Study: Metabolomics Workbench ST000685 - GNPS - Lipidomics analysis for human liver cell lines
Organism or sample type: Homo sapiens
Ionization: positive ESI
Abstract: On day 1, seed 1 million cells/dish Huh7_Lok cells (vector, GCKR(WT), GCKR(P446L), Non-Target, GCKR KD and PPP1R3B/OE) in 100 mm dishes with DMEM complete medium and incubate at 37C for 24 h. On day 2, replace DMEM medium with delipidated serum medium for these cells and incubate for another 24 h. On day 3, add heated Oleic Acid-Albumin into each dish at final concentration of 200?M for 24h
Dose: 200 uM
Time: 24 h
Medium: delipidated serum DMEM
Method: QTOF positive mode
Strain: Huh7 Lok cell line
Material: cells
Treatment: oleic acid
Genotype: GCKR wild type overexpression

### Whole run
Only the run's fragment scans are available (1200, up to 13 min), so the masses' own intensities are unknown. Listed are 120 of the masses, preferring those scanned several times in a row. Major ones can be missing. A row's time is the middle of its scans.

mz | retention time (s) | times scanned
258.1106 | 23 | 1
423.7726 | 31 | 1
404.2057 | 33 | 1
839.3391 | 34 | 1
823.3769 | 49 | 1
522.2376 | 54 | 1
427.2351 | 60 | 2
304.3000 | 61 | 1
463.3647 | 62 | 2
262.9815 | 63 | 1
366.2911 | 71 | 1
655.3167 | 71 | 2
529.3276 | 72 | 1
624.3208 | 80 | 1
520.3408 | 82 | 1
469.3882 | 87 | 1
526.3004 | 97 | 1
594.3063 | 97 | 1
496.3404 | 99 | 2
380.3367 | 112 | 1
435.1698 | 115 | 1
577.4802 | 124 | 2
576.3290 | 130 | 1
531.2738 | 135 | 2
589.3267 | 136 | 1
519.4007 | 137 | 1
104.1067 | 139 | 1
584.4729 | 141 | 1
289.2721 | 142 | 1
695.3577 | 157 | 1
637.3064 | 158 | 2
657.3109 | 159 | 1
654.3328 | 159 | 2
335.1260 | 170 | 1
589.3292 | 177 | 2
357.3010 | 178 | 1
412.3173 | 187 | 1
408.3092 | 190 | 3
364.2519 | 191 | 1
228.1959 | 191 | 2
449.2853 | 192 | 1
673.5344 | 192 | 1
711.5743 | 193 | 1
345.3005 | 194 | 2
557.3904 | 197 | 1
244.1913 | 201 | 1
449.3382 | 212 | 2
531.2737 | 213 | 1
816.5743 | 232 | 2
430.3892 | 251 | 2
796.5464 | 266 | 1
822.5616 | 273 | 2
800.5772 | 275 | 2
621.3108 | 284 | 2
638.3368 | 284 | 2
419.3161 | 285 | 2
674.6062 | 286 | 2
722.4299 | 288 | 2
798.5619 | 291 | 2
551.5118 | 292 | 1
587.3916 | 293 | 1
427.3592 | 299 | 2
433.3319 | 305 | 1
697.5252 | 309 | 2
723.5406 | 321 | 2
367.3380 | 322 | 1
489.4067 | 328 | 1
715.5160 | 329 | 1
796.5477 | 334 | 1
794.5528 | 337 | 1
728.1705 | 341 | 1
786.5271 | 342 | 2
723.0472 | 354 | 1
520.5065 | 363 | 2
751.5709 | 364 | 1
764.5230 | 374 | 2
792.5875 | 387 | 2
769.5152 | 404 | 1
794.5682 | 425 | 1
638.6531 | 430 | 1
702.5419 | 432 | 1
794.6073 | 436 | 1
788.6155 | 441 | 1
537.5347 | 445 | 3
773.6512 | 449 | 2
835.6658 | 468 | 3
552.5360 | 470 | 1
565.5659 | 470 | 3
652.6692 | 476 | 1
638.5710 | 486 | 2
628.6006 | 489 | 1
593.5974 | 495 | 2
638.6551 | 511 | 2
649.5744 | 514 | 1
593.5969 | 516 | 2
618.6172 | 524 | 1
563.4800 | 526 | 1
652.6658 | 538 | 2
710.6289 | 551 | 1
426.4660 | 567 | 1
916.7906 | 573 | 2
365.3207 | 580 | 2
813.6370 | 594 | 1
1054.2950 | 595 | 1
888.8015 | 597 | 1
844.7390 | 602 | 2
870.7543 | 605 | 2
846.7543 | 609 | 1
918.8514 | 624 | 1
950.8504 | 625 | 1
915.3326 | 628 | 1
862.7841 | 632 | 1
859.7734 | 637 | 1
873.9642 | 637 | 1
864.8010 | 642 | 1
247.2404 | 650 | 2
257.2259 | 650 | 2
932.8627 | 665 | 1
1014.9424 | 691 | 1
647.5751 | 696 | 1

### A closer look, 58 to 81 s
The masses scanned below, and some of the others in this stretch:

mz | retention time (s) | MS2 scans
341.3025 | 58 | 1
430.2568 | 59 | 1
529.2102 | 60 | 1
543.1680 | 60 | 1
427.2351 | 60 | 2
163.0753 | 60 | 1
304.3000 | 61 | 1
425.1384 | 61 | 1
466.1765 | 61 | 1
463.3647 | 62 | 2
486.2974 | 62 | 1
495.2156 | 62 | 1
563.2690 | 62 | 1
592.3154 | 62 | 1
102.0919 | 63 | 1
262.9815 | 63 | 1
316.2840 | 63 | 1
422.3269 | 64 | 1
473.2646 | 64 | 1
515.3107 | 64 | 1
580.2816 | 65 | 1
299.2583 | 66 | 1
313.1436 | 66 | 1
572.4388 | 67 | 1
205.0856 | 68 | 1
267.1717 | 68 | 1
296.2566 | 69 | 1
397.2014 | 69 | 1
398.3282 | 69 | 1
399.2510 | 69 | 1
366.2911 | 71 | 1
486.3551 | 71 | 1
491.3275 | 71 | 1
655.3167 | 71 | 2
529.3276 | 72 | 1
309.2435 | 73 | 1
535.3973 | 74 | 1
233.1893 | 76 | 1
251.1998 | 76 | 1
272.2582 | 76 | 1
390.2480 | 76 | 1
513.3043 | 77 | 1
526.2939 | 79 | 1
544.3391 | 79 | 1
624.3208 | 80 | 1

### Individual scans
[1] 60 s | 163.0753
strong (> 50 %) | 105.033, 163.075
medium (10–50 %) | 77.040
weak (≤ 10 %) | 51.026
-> Composition C10H11O2+; not identified further. May be an in-source fragment.
Peaks: 105.033 = C7H5O+ loss of C3H6O | 163.075 = precursor

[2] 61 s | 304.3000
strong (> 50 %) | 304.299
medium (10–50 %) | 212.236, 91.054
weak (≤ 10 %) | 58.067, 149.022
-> Benzododecinium, CCCCCCCCCCCC[N+](C)(C)Cc1ccccc1 or a close isomer (C21H38N, [M]+). Likely class: Benzene and substituted derivatives.
Peaks: 91.054 = C7H7+ | 212.236 = C14H30N+ loss of C7H8 | 304.299 = precursor

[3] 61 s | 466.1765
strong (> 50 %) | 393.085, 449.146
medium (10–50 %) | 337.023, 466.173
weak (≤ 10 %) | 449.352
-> Candidate ion formulas, none certain: C28H24N3O4+ 0.83. Assuming C28H24N3O4+: assigned ions: 449.146 C28H21N2O4+, 393.085 C24H13N2O4+.

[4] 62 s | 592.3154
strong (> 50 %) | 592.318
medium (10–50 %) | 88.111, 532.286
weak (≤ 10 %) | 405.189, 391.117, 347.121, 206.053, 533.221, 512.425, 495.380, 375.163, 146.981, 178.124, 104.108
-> Small ions: 104.108 C5H14NO+, 88.111 C5H14N+.

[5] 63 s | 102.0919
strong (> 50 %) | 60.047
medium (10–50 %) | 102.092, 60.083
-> Tentative composition C5H12NO+. Some main peaks are unassigned, so the spectrum may be mixed.

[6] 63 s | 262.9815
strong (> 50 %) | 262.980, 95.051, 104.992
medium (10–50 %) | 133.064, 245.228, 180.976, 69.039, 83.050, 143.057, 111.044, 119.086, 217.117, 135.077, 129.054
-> No confident match or formula.

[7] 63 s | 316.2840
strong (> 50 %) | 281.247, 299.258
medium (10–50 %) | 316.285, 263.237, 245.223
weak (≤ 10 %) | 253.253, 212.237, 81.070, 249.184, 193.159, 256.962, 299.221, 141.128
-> Composition C18H38NO3+; not identified further.
Peaks: 81.070 = C6H9+ | 141.128 = C9H17O+ | 212.237 = C14H30N+ | 253.253 = C17H33O+ loss of CH5NO2 | 263.237 = C18H31O+ loss of 2 H2O + NH3 | 281.247 = C18H33O2+ loss of H2O + NH3 | 299.258 = C18H35O3+ loss of NH3 | 316.285 = precursor

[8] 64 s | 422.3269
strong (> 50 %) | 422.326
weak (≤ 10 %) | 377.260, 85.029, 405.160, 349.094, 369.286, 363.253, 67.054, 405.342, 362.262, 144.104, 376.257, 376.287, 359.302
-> Mass differences fit C3H9N to 363.253. Small ions: 67.054 C5H7+.

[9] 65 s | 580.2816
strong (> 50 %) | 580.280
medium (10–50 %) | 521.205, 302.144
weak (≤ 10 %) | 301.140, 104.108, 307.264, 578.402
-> Mass differences fit C3H9N to 521.205. Small ions: 104.108 C5H14NO+. Commonly read as 104.108 (choline), though other structures fit.

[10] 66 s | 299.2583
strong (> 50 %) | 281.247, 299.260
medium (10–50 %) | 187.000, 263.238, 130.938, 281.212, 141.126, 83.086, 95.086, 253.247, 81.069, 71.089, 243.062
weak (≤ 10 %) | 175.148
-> Mass differences fit H2O to 281.247. Small ions: 95.086 C7H11+, 83.086 C6H11+, 81.069 C6H9+.

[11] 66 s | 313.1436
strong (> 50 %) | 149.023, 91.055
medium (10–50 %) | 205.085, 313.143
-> Likely Benzyl butyl phthalate, CCCCOC(=O)c1ccccc1C(=O)OCc1ccccc1 or a close isomer (C19H20O4, [M+H]+).
Peaks: 91.055 = C7H7+ | 149.023 = C8H5O3+ | 205.085 = C12H13O3+ | 313.143 = precursor
Structure candidates for C19H20O4 [M+H]+, most likely first: Benzyl butyl phthalate, CCCCOC(=O)c1ccccc1C(=O)OCc1ccccc1 (0.45) | not listed (0.55)

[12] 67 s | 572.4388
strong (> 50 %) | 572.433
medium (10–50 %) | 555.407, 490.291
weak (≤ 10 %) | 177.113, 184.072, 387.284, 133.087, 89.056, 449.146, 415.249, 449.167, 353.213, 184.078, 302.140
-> Composition C28H62NO10+; not identified further. This scan alone may not settle the call.

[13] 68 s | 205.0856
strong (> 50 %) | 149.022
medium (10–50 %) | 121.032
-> Likely Monobutyl phthalate, CCCCOC(=O)c1ccccc1C(=O)O or a close isomer (C12H14O4, [M+H-H2O]+).
Peaks: 149.022 = C8H5O3+ loss of C4H8
Structure candidates for C12H14O4 [M+H-H2O]+, most likely first: Monobutyl phthalate, CCCCOC(=O)c1ccccc1C(=O)O (0.39) | not listed (0.61)

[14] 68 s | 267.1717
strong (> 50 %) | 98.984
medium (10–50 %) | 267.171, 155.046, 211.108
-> C12H27O4P, seen as [M+H]+; assigned to Tributyl phosphate, CCCCOP(=O)(OCCCC)OCCCC. Likely class: Organic phosphoric acids and derivatives.
Peaks: 98.984 = H4O4P+ | 155.046 = C4H12O4P+ | 211.108 = C8H20O4P+ from *OP(=O)(OCCCC)OCCCC | 267.171 = precursor
Structure candidates for C12H27O4P [M+H]+, most likely first: Tributyl phosphate, CCCCOP(=O)(OCCCC)OCCCC (0.92) | not listed (0.08)

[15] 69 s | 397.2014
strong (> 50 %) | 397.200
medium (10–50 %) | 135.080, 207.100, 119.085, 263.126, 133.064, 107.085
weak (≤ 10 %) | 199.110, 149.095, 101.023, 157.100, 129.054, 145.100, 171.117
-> Tentative composition C24H29O5+.
Peaks: 101.023 = C4H5O3+ | 107.085 = C8H11+ | 119.085 = C9H11+ | 129.054 = C6H9O3+ | 133.064 = C9H9O+ | 135.080 = C9H11O+ | 145.100 = C11H13+ | 149.095 = C10H13O+ | 157.100 = C12H13+ | 171.117 = C13H15+ | 207.100 = C12H15O3+ | 263.126 = C15H19O4+ | 397.200 = precursor
Structure candidates for C24H30O6 [M+H-H2O]+, most likely first: Dimethyldibenzylidene sorbitol, Cc1ccc(C2OC3COC(c4ccc(C)c(C)c4)OC3C(C(O)CO)O2)cc1C (0.10) | Cc1cc(C)cc(C2OC3COC(c4cc(C)cc(C)c4)OC3C(C(O)CO)O2)c1 (0.03) | not listed (0.87)

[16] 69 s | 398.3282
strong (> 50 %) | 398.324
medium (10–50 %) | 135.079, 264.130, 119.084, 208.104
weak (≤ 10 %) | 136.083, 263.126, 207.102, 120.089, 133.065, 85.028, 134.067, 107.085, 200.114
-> Lipid: CAR 16:1 (C23H43NO4, [M+H]+). Double-bond position and branching are not determined.
Peaks: 85.028 = C4H5O2+ | 107.085 = C8H11+ | 119.084 = C9H11+ | 133.065 = C9H9O+ | 135.079 = C9H11O+ | 207.102 = C12H15O3+ | 398.324 = precursor

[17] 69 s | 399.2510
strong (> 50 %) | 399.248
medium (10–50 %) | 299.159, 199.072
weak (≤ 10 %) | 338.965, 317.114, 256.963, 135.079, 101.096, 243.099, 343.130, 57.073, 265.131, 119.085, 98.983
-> Tentative composition C18H40O7P+.

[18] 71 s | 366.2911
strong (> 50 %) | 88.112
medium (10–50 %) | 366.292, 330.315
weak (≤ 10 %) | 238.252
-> Mass differences fit HCl to 330.315. Small ions: 88.112 C5H14N+. Candidate ion formulas, none certain: C24H36N3+ 0.14.

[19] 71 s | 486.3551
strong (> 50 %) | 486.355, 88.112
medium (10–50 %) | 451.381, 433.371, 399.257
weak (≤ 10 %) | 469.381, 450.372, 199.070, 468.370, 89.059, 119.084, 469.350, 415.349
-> Small ions: 89.059 C4H9O2+, 88.112 C5H14N+.

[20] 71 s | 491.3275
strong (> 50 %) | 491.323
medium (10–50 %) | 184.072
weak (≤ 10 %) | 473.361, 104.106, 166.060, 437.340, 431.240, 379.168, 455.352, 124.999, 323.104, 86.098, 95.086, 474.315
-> Probably SM 19:2;O2, C24H47N2O6P, as [M+H]+.
Peaks: 95.086 = C7H11+ | 104.106 = C5H14NO+ | 124.999 = C2H6O4P+ | 184.072 = C5H15NO4P+ | 431.240 = C21H38NO6P+• | 491.323 = precursor

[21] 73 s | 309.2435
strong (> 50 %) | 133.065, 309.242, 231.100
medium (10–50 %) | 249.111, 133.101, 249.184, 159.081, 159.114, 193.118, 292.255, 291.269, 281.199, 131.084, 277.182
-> Tentative composition C19H33O3+. This spectrum alone may not be enough to confirm it.

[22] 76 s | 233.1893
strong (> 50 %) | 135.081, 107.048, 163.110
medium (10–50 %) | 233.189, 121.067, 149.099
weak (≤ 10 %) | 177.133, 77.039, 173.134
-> Composition C16H25O+; not identified further.
Peaks: 77.039 = C6H5+ | 107.048 = C7H7O+ | 135.081 = C9H11O+ loss of C7H14 | 163.110 = C11H15O+ loss of C5H10 | 233.189 = precursor

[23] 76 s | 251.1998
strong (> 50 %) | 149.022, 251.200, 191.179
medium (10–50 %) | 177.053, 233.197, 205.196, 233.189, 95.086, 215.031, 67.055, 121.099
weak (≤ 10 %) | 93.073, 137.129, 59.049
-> Composition C16H27O2+; not identified further.

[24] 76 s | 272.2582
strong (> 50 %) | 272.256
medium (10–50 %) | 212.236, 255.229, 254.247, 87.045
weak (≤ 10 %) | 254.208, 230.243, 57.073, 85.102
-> Tentative composition C16H34NO2+. This scan alone may not settle the call.
Peaks: 87.045 = C4H7O2+ | 212.236 = C14H30N+ loss of C2H4O2 | 254.247 = C16H32NO+ loss of H2O | 272.256 = precursor

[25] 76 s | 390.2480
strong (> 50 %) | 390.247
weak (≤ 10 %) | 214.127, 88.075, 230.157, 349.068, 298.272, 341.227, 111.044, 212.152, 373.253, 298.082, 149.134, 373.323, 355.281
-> Small ions: 111.044 C6H7O2+, 88.075 C4H10NO+.

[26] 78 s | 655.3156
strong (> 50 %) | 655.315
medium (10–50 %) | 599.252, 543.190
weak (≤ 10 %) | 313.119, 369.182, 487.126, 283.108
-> Mass differences fit C4H8 to 599.252. Candidate ion formulas, none certain: C40H44N2NaO5+ 0.33.

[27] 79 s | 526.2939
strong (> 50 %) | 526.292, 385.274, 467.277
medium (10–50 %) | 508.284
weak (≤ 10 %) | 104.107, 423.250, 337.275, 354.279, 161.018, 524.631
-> lysophosphatidylethanolamine; LPE 22:6; C27H44NO7P; [M+H]+.
Peaks: 354.279 = C24H36NO+ | 385.274 = C25H37O3+ | 467.277 = C25H42NO5P+• | 508.284 = C27H43NO6P+ loss of H2O | 526.292 = precursor

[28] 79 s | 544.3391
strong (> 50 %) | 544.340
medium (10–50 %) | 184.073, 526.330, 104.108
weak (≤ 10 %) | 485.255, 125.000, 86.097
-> LPC 20:4, C28H50NO7P, [M+H]+; lysophosphatidylcholine by its class-specific fragments.
Peaks: 125.000 = C2H6O4P+ | 184.073 = C5H15NO4P+ | 526.330 = C28H49NO6P+ loss of H2O | 544.340 = precursor

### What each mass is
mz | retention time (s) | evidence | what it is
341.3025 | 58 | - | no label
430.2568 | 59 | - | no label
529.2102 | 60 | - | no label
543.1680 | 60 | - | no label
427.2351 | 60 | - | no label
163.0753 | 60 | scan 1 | probably C10H11O2+
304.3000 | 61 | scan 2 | Benzododecinium or an isomer, C21H38N [M]+, usually a lab contaminant
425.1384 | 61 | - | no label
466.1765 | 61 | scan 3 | no label
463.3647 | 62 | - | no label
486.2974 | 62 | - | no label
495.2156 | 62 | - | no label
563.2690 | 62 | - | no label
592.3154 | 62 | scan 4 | no label
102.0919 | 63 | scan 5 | tentatively C5H12NO+ (the spectrum may be mixed)
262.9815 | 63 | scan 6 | no label
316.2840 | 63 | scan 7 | C18H38NO3+
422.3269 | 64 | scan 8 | no label
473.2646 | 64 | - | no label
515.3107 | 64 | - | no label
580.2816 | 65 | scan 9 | no label
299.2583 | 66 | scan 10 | no label
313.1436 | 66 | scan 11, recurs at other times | likely Benzyl butyl phthalate or an isomer, C19H20O4 [M+H]+, usually a lab contaminant (perhaps background, or a peak's tail)
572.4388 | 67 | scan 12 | probably C28H62NO10+
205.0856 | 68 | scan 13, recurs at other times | likely Monobutyl phthalate or an isomer, C12H14O4 [M+H-H2O]+, usually a lab contaminant (perhaps background, or a peak's tail)
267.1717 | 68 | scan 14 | Tributyl phosphate, C12H27O4P [M+H]+, usually a lab contaminant
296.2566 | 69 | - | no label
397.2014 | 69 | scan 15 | tentatively C24H29O5+
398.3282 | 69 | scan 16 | CAR 16:1, C23H43NO4 [M+H]+
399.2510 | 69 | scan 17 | tentatively C18H40O7P+
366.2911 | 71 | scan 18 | no label
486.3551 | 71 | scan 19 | no label
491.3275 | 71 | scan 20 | likely SM 19:2;O2, C24H47N2O6P [M+H]+
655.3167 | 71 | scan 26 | no label
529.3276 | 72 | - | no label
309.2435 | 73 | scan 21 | tentatively C19H33O3+
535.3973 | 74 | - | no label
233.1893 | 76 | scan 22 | C16H25O+
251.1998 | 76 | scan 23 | probably C16H27O2+
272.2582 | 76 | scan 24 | tentatively C16H34NO2+
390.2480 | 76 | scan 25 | no label
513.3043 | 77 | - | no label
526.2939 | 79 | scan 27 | LPE 22:6, C27H44NO7P [M+H]+
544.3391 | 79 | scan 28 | LPC 20:4, C28H50NO7P [M+H]+
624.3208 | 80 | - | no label